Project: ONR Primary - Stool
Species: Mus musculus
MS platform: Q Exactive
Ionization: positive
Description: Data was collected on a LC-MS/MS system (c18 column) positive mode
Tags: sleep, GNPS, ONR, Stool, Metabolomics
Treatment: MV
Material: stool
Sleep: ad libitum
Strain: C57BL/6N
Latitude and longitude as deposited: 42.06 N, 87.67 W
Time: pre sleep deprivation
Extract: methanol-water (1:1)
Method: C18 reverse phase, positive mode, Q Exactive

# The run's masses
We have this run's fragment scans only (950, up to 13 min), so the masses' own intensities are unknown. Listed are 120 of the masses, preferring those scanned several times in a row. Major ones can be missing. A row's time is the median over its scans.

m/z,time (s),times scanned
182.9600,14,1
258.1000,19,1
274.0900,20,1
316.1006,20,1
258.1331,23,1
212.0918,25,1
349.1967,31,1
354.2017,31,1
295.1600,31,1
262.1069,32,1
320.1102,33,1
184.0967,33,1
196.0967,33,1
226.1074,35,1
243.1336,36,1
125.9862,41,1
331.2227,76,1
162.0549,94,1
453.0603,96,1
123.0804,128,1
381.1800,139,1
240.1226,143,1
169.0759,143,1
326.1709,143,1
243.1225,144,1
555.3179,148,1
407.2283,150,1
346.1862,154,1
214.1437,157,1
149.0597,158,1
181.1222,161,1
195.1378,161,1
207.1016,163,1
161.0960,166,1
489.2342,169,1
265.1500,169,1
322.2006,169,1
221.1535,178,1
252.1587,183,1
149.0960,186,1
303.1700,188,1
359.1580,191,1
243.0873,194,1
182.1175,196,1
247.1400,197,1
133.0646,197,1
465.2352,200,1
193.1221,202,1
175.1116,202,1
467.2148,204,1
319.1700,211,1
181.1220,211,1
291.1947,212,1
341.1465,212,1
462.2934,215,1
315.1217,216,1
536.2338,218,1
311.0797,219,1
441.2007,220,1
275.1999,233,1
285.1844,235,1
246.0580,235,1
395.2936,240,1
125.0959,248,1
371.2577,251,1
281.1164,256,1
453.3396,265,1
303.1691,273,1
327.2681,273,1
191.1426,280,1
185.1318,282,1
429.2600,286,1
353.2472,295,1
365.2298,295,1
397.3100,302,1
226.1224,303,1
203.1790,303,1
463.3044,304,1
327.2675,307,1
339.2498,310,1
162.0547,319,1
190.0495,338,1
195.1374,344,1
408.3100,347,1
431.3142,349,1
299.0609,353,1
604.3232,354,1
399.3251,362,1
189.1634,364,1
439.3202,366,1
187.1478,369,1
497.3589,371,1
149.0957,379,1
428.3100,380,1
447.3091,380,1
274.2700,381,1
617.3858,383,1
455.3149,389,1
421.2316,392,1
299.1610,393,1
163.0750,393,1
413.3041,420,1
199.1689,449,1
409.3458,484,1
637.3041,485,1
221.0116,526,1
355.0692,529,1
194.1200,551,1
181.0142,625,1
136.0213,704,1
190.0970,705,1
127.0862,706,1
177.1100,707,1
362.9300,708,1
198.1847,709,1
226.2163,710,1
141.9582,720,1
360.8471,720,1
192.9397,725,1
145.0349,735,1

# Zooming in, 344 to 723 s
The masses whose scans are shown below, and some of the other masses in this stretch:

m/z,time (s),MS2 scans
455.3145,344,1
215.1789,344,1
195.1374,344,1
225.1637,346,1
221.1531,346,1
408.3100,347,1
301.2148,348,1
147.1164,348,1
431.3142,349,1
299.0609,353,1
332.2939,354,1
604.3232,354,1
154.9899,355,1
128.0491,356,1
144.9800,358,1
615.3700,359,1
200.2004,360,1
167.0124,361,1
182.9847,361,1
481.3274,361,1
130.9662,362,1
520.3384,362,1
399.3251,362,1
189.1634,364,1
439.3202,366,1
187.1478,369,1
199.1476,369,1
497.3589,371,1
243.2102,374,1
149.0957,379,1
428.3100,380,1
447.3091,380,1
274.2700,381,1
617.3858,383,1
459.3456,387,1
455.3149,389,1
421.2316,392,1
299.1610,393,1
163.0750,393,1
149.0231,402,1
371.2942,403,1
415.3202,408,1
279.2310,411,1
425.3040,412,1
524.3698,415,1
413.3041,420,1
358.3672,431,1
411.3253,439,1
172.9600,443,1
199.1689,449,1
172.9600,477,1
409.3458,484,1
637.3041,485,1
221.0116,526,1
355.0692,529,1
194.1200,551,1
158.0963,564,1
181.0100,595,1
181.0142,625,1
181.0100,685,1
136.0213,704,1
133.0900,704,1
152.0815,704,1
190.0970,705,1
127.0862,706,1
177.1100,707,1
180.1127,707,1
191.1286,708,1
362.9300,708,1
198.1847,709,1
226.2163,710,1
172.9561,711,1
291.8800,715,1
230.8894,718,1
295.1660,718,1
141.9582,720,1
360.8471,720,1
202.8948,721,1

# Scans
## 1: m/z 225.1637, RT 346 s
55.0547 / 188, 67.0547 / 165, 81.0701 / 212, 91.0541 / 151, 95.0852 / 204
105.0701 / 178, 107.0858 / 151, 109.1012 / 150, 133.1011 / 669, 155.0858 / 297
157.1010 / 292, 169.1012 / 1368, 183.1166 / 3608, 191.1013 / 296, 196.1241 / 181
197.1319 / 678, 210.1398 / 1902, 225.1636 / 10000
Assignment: Composition C17H21+; not identified further.
Annotated peaks: 55.0547 C4H7+ | 67.0547 C5H7+ | 81.0701 C6H9+ | 91.0541 C7H7+ | 95.0852 C7H11+ | 105.0701 C8H9+ | 107.0858 C8H11+ | 109.1012 C8H13+ | 133.1011 C10H13+ | 155.0858 C12H11+ | 157.1010 C12H13+ | 169.1012 C13H13+ | 183.1166 C14H15+ | 197.1319 C15H17+ | 210.1398 C16H18+• | 225.1636 C17H21+ precursor

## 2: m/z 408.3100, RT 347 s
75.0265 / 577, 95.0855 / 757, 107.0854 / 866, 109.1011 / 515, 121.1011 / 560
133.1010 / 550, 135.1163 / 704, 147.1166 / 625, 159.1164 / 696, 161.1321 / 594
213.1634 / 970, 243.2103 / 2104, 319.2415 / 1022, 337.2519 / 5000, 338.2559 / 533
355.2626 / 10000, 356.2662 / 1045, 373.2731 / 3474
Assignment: [M+NH4]+ of C24H38O4; a weak lead is 7alpha-hydroxy-3-oxo-5beta-cholan-24-oate, CC(CCC(=O)O)C1CCC2C3C(O)CC4CC(=O)CCC4(C)C3CCC12C or something close to it. Class: Steroids and steroid derivatives.
Annotated peaks: 95.0855 C7H11+ | 107.0854 C8H11+ | 109.1011 C8H13+ | 121.1011 C9H13+ | 133.1010 C10H13+ | 135.1163 C10H15+ | 147.1166 C11H15+ | 159.1164 C12H15+ | 161.1321 C12H17+ | 213.1634 C16H21+ | 243.2103 C18H27+ | 319.2415 C24H31+ | 337.2519 C24H33O+ | 355.2626 C24H35O2+ | 373.2731 C24H37O3+

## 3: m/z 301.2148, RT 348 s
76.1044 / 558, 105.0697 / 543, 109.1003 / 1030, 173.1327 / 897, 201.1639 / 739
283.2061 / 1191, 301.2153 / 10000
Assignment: Composition C20H29O2+; not identified further.
Annotated peaks: 105.0697 C8H9+ | 109.1003 C8H13+ | 173.1327 C13H17+ | 201.1639 C15H21+ | 283.2061 C20H27O+ | 301.2153 C20H29O2+ precursor

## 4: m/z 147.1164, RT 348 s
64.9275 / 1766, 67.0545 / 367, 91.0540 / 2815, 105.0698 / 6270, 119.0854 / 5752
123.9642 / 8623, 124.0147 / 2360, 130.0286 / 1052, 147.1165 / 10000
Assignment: Tentative composition C11H15+.
Annotated peaks: 67.0545 C5H7+ | 91.0540 C7H7+ | 105.0698 C8H9+ | 119.0854 C9H11+ | 147.1165 C11H15+ precursor

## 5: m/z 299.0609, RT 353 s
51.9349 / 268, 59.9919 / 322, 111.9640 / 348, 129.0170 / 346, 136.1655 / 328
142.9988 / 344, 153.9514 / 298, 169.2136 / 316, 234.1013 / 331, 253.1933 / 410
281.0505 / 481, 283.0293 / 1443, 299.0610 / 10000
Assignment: Likely metal adduct ion. This scan alone may not settle the call.

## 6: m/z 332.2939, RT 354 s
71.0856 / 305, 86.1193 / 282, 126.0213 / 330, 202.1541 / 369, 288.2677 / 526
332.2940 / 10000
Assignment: Tentative composition C22H38NO+.

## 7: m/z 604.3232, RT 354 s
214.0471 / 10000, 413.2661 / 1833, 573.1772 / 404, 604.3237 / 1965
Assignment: Tentative composition C34H47NNaO7+.
Annotated peaks: 214.0471 C10H9NNaO3+ | 604.3237 C34H47NNaO7+ precursor
Structure candidates for C34H47NO7 [M+Na]+, most likely first: CC(CCC(=O)O)C1CCC2C3C(O)CC4CC(OC(=O)CC5C(=O)Nc6ccccc65)CCC4(C)C3CC(O)C12C (in silico) 23% | not listed 77%

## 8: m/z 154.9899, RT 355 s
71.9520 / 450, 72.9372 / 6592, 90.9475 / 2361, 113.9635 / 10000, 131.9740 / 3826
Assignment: Likely inorganic or metal-containing ion.

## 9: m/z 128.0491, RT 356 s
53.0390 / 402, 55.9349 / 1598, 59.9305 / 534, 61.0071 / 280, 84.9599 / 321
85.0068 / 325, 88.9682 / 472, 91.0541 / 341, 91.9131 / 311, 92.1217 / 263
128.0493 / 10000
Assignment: Tentative composition C9H6N+. Another ion of the same compound would help confirm this.

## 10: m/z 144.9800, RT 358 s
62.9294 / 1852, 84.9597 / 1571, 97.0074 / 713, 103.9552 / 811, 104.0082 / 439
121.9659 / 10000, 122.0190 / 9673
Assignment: Likely inorganic or metal-containing ion.

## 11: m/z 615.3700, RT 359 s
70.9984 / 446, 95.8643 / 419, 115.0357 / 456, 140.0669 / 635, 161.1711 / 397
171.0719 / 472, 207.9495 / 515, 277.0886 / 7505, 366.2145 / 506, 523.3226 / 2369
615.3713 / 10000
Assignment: Tentative composition C30H56NaO11+.
Annotated peaks: 115.0357 C3H8NaO3+ | 277.0886 C9H18NaO8+ | 523.3226 C27H48NaO8+ | 615.3713 C30H56NaO11+ precursor

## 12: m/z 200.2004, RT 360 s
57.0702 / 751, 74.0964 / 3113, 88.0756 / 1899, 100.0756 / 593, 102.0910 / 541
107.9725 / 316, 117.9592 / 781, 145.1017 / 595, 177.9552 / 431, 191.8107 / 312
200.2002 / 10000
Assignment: Ion C12H26NO+, likely [M+H]+ of C12H25NO; structure open.
Annotated peaks: 57.0702 C4H9+ | 74.0964 C4H12N+ | 88.0756 C4H10NO+ | 100.0756 C5H10NO+ | 102.0910 C5H12NO+ | 200.2002 C12H26NO+ precursor
Structure candidates for C12H25NO [M+H]+, most likely first: N,N-diethyloctanamide, CCCCCCCC(=O)N(CC)CC 23% | Dodecanamide, CCCCCCCCCCCC(N)=O 4% | not listed 73%

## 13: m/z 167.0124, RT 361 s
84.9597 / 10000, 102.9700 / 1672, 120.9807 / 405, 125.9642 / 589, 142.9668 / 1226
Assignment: Likely inorganic or metal-containing ion.

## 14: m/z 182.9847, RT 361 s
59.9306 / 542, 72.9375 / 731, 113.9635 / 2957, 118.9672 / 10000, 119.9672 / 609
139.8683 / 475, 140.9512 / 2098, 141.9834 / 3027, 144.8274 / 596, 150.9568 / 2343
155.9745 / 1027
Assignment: Likely inorganic or metal-containing ion.

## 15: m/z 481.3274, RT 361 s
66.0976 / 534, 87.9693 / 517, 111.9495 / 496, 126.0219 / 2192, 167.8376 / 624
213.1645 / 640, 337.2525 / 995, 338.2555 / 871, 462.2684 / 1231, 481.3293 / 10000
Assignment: Tentative composition C29H46NaO4+. Another ion of the same compound would help confirm this.

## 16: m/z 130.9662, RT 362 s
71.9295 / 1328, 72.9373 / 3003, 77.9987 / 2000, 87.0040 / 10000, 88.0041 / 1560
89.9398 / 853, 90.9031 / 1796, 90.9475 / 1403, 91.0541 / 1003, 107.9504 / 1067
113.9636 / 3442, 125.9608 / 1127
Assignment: Likely inorganic or metal-containing ion.

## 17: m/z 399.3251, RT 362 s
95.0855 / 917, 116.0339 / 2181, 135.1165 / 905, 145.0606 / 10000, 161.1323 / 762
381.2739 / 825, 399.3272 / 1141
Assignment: Tentative composition C27H43O2+. This scan alone may not settle the call. Some main peaks are unassigned, so the spectrum may be mixed.

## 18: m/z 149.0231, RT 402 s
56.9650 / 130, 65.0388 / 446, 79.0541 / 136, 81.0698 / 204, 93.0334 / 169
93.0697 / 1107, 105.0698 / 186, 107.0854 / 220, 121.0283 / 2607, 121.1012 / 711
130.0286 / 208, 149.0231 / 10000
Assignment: Composition C8H5O3+; not identified further.
Annotated peaks: 65.0388 C5H5+ | 93.0334 C6H5O+ | 121.0283 C7H5O2+ | 149.0231 C8H5O3+ precursor

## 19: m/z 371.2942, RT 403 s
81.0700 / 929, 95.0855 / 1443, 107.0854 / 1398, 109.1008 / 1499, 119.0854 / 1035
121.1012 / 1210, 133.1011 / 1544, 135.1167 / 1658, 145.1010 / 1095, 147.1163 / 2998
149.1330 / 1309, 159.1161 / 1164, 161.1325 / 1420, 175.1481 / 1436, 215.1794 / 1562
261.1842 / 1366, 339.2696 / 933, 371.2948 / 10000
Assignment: Composition C25H39O2+; not identified further. Class: Steroids and steroid derivatives.
Annotated peaks: 81.0700 C6H9+ | 95.0855 C7H11+ | 107.0854 C8H11+ | 109.1008 C8H13+ | 119.0854 C9H11+ | 121.1012 C9H13+ | 133.1011 C10H13+ | 135.1167 C10H15+ | 145.1010 C11H13+ | 147.1163 C11H15+ | 149.1330 C11H17+ | 159.1161 C12H15+ | 161.1325 C12H17+ | 175.1481 C13H19+ | 215.1794 C16H23+ | 261.1842 C17H25O2+ | 371.2948 C25H39O2+ precursor

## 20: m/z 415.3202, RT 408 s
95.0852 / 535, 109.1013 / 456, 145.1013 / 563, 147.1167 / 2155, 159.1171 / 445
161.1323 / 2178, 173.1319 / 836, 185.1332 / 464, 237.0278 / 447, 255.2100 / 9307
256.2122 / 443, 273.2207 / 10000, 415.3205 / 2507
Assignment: Composition C27H43O3+; not identified further.
Annotated peaks: 95.0852 C7H11+ | 109.1013 C8H13+ | 145.1013 C11H13+ | 147.1167 C11H15+ | 159.1171 C12H15+ | 161.1323 C12H17+ | 173.1319 C13H17+ | 185.1332 C14H17+ | 255.2100 C19H27+ | 273.2207 C19H29O+ | 415.3205 C27H43O3+ precursor

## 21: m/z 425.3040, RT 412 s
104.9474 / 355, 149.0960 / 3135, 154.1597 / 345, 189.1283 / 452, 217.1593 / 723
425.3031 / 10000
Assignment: Composition C28H41O3+; not identified further.
Annotated peaks: 149.0960 C10H13O+ | 217.1593 C15H21O+ | 425.3031 C28H41O3+ precursor

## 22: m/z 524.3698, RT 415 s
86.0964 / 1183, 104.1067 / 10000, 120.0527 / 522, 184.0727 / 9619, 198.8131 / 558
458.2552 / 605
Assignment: [M+H]+ of LPC 18:0, C26H54NO7P (rule-based lipid annotation).
Annotated peaks: 86.0964 C5H12N+ | 104.1067 C5H14NO+ | 184.0727 C5H15NO4P+

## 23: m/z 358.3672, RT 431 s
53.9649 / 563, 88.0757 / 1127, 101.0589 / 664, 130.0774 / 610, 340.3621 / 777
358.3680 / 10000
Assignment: Composition C22H48NO2+; not identified further.

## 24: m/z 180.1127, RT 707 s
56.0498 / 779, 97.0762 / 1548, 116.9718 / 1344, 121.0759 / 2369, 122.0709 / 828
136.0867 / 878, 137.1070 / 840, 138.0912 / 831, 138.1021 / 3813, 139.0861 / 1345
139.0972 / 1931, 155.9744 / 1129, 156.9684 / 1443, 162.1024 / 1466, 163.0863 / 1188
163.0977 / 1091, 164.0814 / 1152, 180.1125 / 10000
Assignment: Composition C9H14N3O+; not identified further.
Annotated peaks: 56.0498 C3H6N+ | 97.0762 C5H9N2+ | 121.0759 C7H9N2+ | 122.0709 C6H8N3+ | 136.0867 C7H10N3+ | 137.1070 C8H13N2+ | 138.0912 C8H12NO+ | 138.1021 C7H12N3+ | 139.0861 C7H11N2O+ | 162.1024 C9H12N3+ | 163.0863 C9H11N2O+ | 164.0814 C8H10N3O+ | 180.1125 C9H14N3O+ precursor

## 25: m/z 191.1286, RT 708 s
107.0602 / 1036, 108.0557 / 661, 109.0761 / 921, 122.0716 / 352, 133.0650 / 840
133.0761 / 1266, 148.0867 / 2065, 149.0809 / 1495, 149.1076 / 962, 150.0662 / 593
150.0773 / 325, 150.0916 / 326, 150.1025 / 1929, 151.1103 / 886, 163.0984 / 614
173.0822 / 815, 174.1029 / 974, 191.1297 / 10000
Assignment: Composition C10H15N4+; not identified further.
Annotated peaks: 107.0602 C6H7N2+ | 108.0557 C5H6N3+ | 109.0761 C6H9N2+ | 122.0716 C6H8N3+ | 133.0761 C8H9N2+ | 148.0867 C8H10N3+ | 149.1076 C9H13N2+ | 150.1025 C8H12N3+ | 151.1103 C8H13N3+• | 163.0984 C8H11N4+ | 174.1029 C10H12N3+ | 191.1297 C10H15N4+ precursor

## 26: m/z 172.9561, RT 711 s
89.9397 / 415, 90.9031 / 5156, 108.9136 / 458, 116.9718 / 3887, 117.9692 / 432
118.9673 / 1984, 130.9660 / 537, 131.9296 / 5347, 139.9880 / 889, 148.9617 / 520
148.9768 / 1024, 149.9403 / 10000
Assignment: Likely inorganic or metal-containing ion.

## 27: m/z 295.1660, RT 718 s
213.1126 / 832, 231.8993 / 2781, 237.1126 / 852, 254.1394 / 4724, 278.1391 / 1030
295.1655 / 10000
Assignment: Composition C16H19N6+; not identified further.
Annotated peaks: 213.1126 C12H13N4+ | 237.1126 C14H13N4+ | 254.1394 C14H16N5+ | 278.1391 C16H16N5+ | 295.1655 C16H19N6+ precursor

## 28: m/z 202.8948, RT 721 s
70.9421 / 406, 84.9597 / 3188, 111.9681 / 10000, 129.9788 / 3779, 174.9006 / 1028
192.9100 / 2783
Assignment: Likely inorganic or metal-containing ion.

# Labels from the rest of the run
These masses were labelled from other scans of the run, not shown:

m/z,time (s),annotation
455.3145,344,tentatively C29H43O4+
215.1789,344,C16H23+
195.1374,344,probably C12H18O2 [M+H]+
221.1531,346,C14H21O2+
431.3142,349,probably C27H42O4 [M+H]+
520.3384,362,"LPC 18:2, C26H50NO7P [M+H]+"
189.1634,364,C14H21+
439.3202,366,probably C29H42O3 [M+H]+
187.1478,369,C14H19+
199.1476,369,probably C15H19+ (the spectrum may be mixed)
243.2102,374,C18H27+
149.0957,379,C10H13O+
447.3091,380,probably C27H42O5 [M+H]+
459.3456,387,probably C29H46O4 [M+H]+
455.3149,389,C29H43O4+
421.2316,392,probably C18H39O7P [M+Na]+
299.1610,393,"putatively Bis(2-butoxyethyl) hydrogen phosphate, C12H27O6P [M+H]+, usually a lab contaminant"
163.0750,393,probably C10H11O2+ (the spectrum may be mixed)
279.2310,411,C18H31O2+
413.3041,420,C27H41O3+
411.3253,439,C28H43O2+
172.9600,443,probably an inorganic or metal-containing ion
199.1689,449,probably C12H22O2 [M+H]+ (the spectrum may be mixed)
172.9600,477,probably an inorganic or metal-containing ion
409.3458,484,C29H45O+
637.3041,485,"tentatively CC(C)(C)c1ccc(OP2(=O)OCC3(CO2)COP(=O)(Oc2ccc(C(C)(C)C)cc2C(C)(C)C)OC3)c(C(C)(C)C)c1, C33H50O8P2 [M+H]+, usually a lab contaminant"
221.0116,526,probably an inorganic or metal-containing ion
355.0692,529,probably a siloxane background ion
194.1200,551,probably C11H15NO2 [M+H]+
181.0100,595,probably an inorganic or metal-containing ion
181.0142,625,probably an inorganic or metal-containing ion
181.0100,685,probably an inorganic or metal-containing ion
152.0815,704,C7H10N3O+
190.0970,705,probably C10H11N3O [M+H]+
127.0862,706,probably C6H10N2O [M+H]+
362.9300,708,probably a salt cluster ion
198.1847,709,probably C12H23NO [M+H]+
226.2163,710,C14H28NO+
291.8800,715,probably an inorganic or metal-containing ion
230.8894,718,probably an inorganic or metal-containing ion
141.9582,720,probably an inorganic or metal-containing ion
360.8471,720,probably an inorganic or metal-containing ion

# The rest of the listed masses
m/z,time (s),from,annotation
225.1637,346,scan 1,C17H21+
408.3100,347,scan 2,"tentatively 7alpha-hydroxy-3-oxo-5beta-cholan-24-oate or an isomer, C24H38O4 [M+NH4]+"
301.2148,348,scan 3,C20H29O2+
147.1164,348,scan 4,tentatively C11H15+
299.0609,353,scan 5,probably a metal adduct ion
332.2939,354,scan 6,tentatively C22H38NO+
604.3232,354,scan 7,tentatively C34H47NNaO7+
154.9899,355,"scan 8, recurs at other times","probably an inorganic or metal-containing ion (perhaps background, or a peak's tail)"
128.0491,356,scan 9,tentatively C9H6N+
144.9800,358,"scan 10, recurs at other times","probably an inorganic or metal-containing ion (perhaps background, or a peak's tail)"
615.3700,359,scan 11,tentatively C30H56NaO11+
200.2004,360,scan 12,probably C12H25NO [M+H]+
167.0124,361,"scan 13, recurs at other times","probably an inorganic or metal-containing ion (perhaps background, or a peak's tail)"
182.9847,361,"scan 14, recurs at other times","probably an inorganic or metal-containing ion (perhaps background, or a peak's tail)"
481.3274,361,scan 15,tentatively C29H46NaO4+
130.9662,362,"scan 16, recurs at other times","probably an inorganic or metal-containing ion (perhaps background, or a peak's tail)"
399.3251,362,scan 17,tentatively C27H43O2+ (the spectrum may be mixed)
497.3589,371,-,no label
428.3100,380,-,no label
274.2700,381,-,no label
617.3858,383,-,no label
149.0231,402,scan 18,C8H5O3+
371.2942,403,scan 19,C25H39O2+
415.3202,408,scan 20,C27H43O3+
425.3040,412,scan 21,C28H41O3+
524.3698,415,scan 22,"LPC 18:0, C26H54NO7P [M+H]+"
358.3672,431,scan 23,probably C22H48NO2+
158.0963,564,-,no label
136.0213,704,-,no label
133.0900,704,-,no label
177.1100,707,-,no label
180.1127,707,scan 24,C9H14N3O+
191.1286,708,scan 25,C10H15N4+
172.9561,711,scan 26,probably an inorganic or metal-containing ion
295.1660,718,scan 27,C16H19N6+
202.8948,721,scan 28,probably an inorganic or metal-containing ion